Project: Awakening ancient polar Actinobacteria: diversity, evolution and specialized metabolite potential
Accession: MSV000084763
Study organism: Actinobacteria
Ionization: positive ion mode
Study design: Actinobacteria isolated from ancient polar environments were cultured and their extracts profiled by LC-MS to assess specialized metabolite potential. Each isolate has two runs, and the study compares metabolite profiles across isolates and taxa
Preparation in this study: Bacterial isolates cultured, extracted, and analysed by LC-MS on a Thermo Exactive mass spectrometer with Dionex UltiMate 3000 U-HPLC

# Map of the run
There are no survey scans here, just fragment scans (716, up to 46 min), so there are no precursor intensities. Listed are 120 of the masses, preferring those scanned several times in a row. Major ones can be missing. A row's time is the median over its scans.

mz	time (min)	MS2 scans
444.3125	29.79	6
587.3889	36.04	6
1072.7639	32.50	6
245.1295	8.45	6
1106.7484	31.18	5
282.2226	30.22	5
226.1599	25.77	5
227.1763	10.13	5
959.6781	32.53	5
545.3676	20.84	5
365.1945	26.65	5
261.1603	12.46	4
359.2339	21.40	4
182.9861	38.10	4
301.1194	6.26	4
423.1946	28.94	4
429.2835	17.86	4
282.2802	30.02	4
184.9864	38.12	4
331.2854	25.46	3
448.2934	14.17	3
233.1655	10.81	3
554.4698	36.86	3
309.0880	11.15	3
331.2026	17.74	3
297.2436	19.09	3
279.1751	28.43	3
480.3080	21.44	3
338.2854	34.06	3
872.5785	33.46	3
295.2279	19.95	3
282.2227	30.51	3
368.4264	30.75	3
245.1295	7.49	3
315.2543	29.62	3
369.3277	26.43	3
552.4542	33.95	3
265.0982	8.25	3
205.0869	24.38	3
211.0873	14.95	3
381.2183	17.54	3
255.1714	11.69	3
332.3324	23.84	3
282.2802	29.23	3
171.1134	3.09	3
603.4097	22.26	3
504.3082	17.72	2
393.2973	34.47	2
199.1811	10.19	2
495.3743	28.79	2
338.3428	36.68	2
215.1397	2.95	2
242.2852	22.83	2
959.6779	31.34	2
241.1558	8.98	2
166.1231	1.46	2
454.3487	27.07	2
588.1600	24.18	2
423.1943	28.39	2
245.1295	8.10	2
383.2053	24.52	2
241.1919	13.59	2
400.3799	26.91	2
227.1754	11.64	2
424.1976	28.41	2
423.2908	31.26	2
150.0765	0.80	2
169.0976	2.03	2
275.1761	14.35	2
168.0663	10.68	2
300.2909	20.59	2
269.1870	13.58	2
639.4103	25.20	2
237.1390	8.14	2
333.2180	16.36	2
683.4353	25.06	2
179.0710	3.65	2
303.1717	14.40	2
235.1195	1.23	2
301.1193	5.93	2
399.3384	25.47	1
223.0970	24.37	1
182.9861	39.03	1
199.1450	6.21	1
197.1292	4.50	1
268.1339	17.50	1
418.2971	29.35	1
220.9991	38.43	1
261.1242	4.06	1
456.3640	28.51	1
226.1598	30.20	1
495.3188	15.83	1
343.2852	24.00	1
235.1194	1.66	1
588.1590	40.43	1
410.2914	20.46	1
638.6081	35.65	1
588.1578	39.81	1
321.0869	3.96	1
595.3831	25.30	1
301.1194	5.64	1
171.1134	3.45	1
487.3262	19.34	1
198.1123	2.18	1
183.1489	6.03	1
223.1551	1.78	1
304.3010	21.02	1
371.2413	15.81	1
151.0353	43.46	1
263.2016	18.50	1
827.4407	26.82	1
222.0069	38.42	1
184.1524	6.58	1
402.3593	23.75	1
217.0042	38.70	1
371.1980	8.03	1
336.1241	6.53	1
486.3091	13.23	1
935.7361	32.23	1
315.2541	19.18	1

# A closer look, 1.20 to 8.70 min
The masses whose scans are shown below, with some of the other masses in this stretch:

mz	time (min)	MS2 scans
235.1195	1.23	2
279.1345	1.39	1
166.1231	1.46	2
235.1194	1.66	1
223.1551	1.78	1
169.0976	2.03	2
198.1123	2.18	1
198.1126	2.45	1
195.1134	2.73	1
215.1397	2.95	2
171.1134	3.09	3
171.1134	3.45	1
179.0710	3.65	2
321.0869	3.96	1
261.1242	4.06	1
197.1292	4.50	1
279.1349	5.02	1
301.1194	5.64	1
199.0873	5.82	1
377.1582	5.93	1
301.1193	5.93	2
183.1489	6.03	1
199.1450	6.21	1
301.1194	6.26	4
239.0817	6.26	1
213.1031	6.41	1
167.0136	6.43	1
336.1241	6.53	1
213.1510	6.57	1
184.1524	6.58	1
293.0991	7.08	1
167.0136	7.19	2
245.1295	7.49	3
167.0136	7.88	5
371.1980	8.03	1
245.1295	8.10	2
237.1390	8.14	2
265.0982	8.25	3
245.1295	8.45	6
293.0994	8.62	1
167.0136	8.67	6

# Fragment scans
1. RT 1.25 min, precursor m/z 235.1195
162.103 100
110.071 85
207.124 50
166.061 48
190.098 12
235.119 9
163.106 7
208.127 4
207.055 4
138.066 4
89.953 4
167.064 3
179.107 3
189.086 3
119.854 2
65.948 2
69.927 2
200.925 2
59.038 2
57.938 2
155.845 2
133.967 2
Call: Formula C11H14N4O2, ion [M+H]+. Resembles Cyclo(his-pro) (O=C1NC(Cc2cnc[nH]2)C(=O)N2CCCC12) but not peak for peak; possibly an isomer. Class: Organic acids and derivatives > Carboxylic acids and derivatives.
Annotated peaks: 235.119 C11H15N4O2+ (precursor); 207.124 C10H15N4O+; 190.098 C10H12N3O+; 166.061 C7H8N3O2+; 162.103 C9H12N3+; 138.066 C6H8N3O+; 110.071 C5H8N3+

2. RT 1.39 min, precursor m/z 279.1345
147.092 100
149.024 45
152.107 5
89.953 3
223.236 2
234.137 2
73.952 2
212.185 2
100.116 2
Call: Likely alpha-ribazole, Cc1cc2ncn(C3OC(CO)C(O)C3O)c2cc1C (C14H18N2O4, [M+H]+).
Possible structures for C14H18N2O4 [M+H]+ (probability): alpha-ribazole, Cc1cc2ncn(C3OC(CO)C(O)C3O)c2cc1C, p=0.74; none of these, p=0.26
Annotated peaks: 152.107 C9H14NO+; 149.024 C8H5O3+; 147.092 C9H11N2+ (piece *n1cnc2cc(C)c(C)cc21)

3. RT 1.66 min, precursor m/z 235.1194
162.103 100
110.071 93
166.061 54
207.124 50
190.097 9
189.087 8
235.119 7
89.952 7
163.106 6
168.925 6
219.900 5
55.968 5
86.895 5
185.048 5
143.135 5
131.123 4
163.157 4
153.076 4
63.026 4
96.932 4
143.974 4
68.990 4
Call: [M+H]+ of C11H14N4O2; best candidate, uncertain: Cyclo(his-pro), O=C1C(Cc2cnc[nH]2)N=C(O)C2CCCN12. Likely class: Carboxylic acids and derivatives.
Possible structures (probability): Cyclo(his-pro), O=C1C(Cc2cnc[nH]2)N=C(O)C2CCCN12 as [M+H]+, p=0.56; Pro-His, O=C(O)C(Cc1cnc[nH]1)NC(=O)C1CCCN1 as [M+H-H2O]+, p=0.05; none of these, p=0.39
Annotated peaks: 235.119 C11H15N4O2+ (precursor); 207.124 C10H15N4O+; 190.097 C10H12N3O+; 166.061 C7H8N3O2+; 162.103 C9H12N3+; 110.071 C5H8N3+

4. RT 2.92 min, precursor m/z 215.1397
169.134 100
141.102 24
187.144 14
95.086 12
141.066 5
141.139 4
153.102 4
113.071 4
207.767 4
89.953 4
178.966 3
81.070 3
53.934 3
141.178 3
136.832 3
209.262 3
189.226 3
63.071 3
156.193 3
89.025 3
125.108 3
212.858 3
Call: Tentative composition C10H19N2O3+.
Possible structures for C10H18N2O3 [M+H]+ (probability): Dethiobiotin, CC1NC(=O)NC1CCCCCC(=O)O, p=0.08; 3-butan-2-yl-6-(1-hydroxyethyl)piperazine-2,5-dione, CCC(C)C1NC(=O)C(C(C)O)NC1=O (in silico), p=0.06; CC(C)CC1NC(=O)C(C(C)O)NC1=O, p=0.04; none of these, p=0.82
Annotated peaks: 187.144 C9H19N2O2+; 169.134 C9H17N2O+; 153.102 C8H13N2O+; 141.139 C8H17N2+; 141.102 C7H13N2O+; 141.066 C6H9N2O2+; 95.086 C7H11+

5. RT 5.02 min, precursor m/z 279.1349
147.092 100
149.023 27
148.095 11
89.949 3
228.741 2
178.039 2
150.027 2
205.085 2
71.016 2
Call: Mass differences fit C5H8O4 to 147.092. Formula candidates: C14H19N2O4+, score 0.55. If right, neutral C14H18N2O4, [M+H]+. Assuming C14H19N2O4+: fragments: 149.023 C8H5O3+, 147.092 C9H11N2+.

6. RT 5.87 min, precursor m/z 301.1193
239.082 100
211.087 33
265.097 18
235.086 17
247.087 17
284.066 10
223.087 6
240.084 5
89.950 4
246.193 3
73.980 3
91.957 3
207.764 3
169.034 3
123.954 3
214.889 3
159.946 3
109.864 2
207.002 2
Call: [M+H]+ of C16H16N2O4; best candidate, uncertain: 3,4,5-trihydroxy-1-(9H-pyrido[3,4-b]indol-1-yl)pentan-1-one, O=C(CC(O)C(O)CO)c1nccc2c1[nH]c1ccccc12. Likely class: Harmala alkaloids.
Possible structures for C16H16N2O4 [M+H]+ (probability): 3,4,5-trihydroxy-1-(9H-pyrido[3,4-b]indol-1-yl)pentan-1-one, O=C(CC(O)C(O)CO)c1nccc2c1[nH]c1ccccc12, p=0.54; 3,4,5-trihydroxy-2-(9H-pyrido[3,4-b]indol-1-yl)pentanal, O=CC(c1nccc2c1[nH]c1ccccc12)C(O)C(O)CO, p=0.08; none of these, p=0.38
Annotated peaks: 265.097 C16H13N2O2+; 247.087 C16H11N2O+; 239.082 C14H11N2O2+; 235.086 C15H11N2O+; 223.087 C14H11N2O+; 211.087 C13H11N2O+

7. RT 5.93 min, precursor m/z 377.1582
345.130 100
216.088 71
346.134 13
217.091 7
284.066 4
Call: No annotation.

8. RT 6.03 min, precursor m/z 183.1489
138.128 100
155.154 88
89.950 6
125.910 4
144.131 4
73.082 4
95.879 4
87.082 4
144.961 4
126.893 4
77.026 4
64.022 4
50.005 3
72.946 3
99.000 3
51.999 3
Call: Tentative composition C10H19N2O+. This scan alone may not settle the call.
Annotated peaks: 155.154 C9H19N2+; 138.128 C9H16N+

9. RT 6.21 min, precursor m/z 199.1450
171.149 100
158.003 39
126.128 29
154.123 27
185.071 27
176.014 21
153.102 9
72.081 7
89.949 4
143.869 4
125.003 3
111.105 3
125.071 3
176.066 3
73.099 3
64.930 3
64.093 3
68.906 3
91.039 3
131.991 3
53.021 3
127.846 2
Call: Ion C10H19N2O2+, likely [M+H]+ of C10H18N2O2; structure open.
Possible structures for C10H18N2O2 [M+H]+ (probability): 3,6-Diisopropylpiperazine-2,5-dione, CC(C)C1NC(=O)C(C(C)C)NC1=O, p=0.30; none of these, p=0.70
Annotated peaks: 171.149 C9H19N2O+; 154.123 C9H16NO+; 153.102 C8H13N2O+; 126.128 C8H16N+; 72.081 C4H10N+

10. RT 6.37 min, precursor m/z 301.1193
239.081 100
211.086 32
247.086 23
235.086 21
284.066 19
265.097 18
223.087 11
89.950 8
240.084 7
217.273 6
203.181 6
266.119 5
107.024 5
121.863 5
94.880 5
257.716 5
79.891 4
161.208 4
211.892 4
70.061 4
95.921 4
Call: [M+H]+ of C16H16N2O4; best candidate, uncertain: 3,4,5-trihydroxy-1-(9H-pyrido[3,4-b]indol-1-yl)pentan-1-one, O=C(CC(O)C(O)CO)c1nccc2c1[nH]c1ccccc12. Likely class: Harmala alkaloids.
Possible structures for C16H16N2O4 [M+H]+ (probability): 3,4,5-trihydroxy-1-(9H-pyrido[3,4-b]indol-1-yl)pentan-1-one, O=C(CC(O)C(O)CO)c1nccc2c1[nH]c1ccccc12, p=0.53; 3,4,5-trihydroxy-2-(9H-pyrido[3,4-b]indol-1-yl)pentanal, O=CC(c1nccc2c1[nH]c1ccccc12)C(O)C(O)CO, p=0.08; none of these, p=0.39
Annotated peaks: 265.097 C16H13N2O2+; 247.086 C16H11N2O+; 239.081 C14H11N2O2+; 235.086 C15H11N2O+; 223.087 C14H11N2O+; 211.086 C13H11N2O+; 107.024 C5H3N2O+

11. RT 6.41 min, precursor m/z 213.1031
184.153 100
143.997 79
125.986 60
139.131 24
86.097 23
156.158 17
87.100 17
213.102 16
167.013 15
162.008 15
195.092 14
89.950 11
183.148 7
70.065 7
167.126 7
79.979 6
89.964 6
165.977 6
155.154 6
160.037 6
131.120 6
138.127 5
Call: Tentative composition C13H13N2O+. The call may need more than this one scan. Much of the strong signal is not assigned to this ion.

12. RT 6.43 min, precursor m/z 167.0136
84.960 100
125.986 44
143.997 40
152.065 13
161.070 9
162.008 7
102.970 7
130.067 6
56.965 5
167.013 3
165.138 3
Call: Likely inorganic or metal-containing ion.

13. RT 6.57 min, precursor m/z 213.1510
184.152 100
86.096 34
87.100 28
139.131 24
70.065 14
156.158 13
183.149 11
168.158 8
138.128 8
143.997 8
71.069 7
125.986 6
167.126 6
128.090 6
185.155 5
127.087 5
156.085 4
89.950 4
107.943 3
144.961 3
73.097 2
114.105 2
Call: No annotation.

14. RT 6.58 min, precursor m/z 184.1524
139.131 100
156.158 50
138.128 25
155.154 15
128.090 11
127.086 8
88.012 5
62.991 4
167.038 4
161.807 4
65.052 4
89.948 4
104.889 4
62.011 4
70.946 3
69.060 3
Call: Tentative composition C10H19N2O+. The selected precursor is its M+1 isotope peak.

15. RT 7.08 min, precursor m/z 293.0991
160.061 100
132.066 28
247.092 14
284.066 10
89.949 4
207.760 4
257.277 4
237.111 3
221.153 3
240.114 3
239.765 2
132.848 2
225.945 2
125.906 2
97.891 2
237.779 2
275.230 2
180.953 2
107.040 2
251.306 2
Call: Tentative composition C10H17N2O8+. The call may need more than this one scan.
Possible structures for C10H16N2O8 [M+H]+ (probability): EDTA, O=C(O)CN(CCN(CC(=O)O)CC(=O)O)CC(=O)O, p=0.42; none of these, p=0.58
Annotated peaks: 247.092 C9H15N2O6+; 160.061 C6H10NO4+; 132.066 C5H10NO3+

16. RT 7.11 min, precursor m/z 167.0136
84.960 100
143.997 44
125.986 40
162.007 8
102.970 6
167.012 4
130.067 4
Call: Likely inorganic or metal-containing ion.

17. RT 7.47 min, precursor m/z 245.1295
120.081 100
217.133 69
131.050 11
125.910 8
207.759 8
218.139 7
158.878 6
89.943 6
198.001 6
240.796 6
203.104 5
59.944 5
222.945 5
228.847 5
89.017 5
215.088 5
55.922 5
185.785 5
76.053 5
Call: Ion C14H17N2O2+, likely [M+H]+ of C14H16N2O2; structure open. Likely class: Carboxylic acids and derivatives. This scan alone may not settle the call.
Possible structures for C14H16N2O2 [M+H]+ (probability): cyclo(L-Phe-D-Pro), O=C1NC(Cc2ccccc2)C(=O)N2CCCC12, p=0.31; none of these, p=0.69
Annotated peaks: 217.133 C13H17N2O+; 131.050 C9H7O+; 120.081 C8H10N+

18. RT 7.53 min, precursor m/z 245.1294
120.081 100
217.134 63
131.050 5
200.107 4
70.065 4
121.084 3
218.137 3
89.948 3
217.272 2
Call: Ion formula C14H17N2O2+; adduct and structure open. Likely class: Carboxylic acids and derivatives.
Annotated peaks: 217.134 C13H17N2O+; 200.107 C13H14NO+; 131.050 C9H7O+; 120.081 C8H10N+

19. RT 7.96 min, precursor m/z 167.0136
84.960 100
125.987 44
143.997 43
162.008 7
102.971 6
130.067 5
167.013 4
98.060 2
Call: Likely inorganic or metal-containing ion.

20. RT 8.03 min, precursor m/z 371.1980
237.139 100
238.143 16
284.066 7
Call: Formula candidates: C21H27N2O4+, score 0.36.

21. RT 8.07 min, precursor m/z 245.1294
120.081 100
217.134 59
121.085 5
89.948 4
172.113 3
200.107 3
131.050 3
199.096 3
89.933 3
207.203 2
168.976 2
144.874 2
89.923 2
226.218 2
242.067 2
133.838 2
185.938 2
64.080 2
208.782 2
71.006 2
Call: Ion formula C14H17N2O2+; adduct and structure open. This scan alone may not settle the call.
Annotated peaks: 217.134 C13H17N2O+; 120.081 C8H10N+

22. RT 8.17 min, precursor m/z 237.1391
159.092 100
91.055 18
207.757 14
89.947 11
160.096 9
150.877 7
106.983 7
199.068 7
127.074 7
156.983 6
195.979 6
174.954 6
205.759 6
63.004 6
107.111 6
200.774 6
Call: Tentative composition C16H17N2+.
Annotated peaks: 159.092 C10H11N2+; 91.055 C7H7+

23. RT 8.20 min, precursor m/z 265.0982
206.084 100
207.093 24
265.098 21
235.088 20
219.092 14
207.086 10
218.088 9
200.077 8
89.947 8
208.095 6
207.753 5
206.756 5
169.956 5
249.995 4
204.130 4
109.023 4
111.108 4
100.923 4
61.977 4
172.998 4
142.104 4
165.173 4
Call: Ion C16H13N2O2+, likely [M+H]+ of C16H12N2O2; structure open. This scan alone may not settle the call.
Annotated peaks: 265.098 C16H13N2O2+ (precursor); 235.088 C15H11N2O+; 219.092 C15H11N2+; 207.093 C14H11N2+; 206.084 C14H10N2+•

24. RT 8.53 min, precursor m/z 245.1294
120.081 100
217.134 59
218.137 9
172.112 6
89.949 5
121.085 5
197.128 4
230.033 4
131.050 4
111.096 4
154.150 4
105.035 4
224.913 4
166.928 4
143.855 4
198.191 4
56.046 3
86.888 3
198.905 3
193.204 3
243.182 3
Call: Ion C14H17N2O2+, likely [M+H]+ of C14H16N2O2; structure open. Likely class: Carboxylic acids and derivatives. This scan alone may not settle the call.
Possible structures for C14H16N2O2 [M+H]+ (probability): cyclo(L-Phe-D-Pro), O=C1NC(Cc2ccccc2)C(=O)N2CCCC12, p=0.24; CC1C(=O)N2CCCC2C(=O)N1c1ccccc1, p=0.03; none of these, p=0.73
Annotated peaks: 217.134 C13H17N2O+; 172.112 C12H14N+; 131.050 C9H7O+; 120.081 C8H10N+

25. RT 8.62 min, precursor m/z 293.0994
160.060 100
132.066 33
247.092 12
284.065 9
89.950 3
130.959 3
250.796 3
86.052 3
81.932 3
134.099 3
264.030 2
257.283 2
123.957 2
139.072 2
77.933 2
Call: [M+H]+ of C10H16N2O8; probably EDTA, O=C(O)CN(CCN(CC(=O)O)CC(=O)O)CC(=O)O or a near isomer. Likely class: Carboxylic acids and derivatives.
Possible structures for C10H16N2O8 [M+H]+ (probability): EDTA, O=C(O)CN(CCN(CC(=O)O)CC(=O)O)CC(=O)O, p=0.46; none of these, p=0.54
Annotated peaks: 247.092 C9H15N2O6+; 160.060 C6H10NO4+; 132.066 C5H10NO3+

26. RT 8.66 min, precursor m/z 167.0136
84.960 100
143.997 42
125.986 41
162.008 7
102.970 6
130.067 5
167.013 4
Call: Likely inorganic or metal-containing ion.

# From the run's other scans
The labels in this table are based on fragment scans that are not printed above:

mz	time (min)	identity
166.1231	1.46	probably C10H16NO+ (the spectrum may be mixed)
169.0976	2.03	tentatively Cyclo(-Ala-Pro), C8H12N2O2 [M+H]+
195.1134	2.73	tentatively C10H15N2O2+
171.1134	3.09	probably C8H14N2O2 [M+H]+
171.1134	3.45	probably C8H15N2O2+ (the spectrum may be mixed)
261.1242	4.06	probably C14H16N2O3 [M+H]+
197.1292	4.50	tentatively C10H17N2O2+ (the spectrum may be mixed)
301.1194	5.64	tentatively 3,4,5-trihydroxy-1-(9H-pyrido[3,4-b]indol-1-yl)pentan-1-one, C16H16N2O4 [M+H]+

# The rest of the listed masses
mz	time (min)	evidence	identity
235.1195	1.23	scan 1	tentatively Cyclo(his-pro) or an isomer, C11H14N4O2 [M+H]+
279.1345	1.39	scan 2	likely alpha-ribazole, C14H18N2O4 [M+H]+
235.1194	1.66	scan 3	tentatively Cyclo(his-pro), C11H14N4O2 [M+H]+
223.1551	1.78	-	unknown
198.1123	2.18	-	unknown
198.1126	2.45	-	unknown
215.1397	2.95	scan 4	tentatively C10H19N2O3+
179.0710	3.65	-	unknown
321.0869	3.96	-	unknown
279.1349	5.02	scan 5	unknown
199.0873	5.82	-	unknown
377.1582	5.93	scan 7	unknown
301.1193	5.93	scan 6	tentatively 3,4,5-trihydroxy-1-(9H-pyrido[3,4-b]indol-1-yl)pentan-1-one, C16H16N2O4 [M+H]+
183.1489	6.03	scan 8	tentatively C10H19N2O+
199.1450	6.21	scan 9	probably C10H18N2O2 [M+H]+
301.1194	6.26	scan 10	tentatively 3,4,5-trihydroxy-1-(9H-pyrido[3,4-b]indol-1-yl)pentan-1-one, C16H16N2O4 [M+H]+
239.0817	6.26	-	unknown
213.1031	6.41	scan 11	tentatively C13H13N2O+ (the spectrum may be mixed)
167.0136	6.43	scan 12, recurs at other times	probably an inorganic or metal-containing ion (perhaps background, or a peak's tail)
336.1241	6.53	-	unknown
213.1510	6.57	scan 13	unknown
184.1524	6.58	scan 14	perhaps an isotope peak of C10H19N2O+
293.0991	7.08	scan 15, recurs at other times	tentatively C10H17N2O8+ (perhaps background, or a peak's tail)
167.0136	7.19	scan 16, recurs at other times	probably an inorganic or metal-containing ion (perhaps background, or a peak's tail)
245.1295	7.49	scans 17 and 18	probably C14H16N2O2 [M+H]+
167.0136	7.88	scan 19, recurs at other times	probably an inorganic or metal-containing ion (perhaps background, or a peak's tail)
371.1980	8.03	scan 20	unknown
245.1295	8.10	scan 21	probably C14H17N2O2+
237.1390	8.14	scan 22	tentatively C16H17N2+
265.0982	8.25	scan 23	probably C16H12N2O2 [M+H]+
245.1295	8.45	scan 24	probably C14H16N2O2 [M+H]+
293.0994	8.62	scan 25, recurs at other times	likely EDTA or an isomer, C10H16N2O8 [M+H]+, usually a lab contaminant (perhaps background, or a peak's tail)
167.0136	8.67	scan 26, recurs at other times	probably an inorganic or metal-containing ion (perhaps background, or a peak's tail)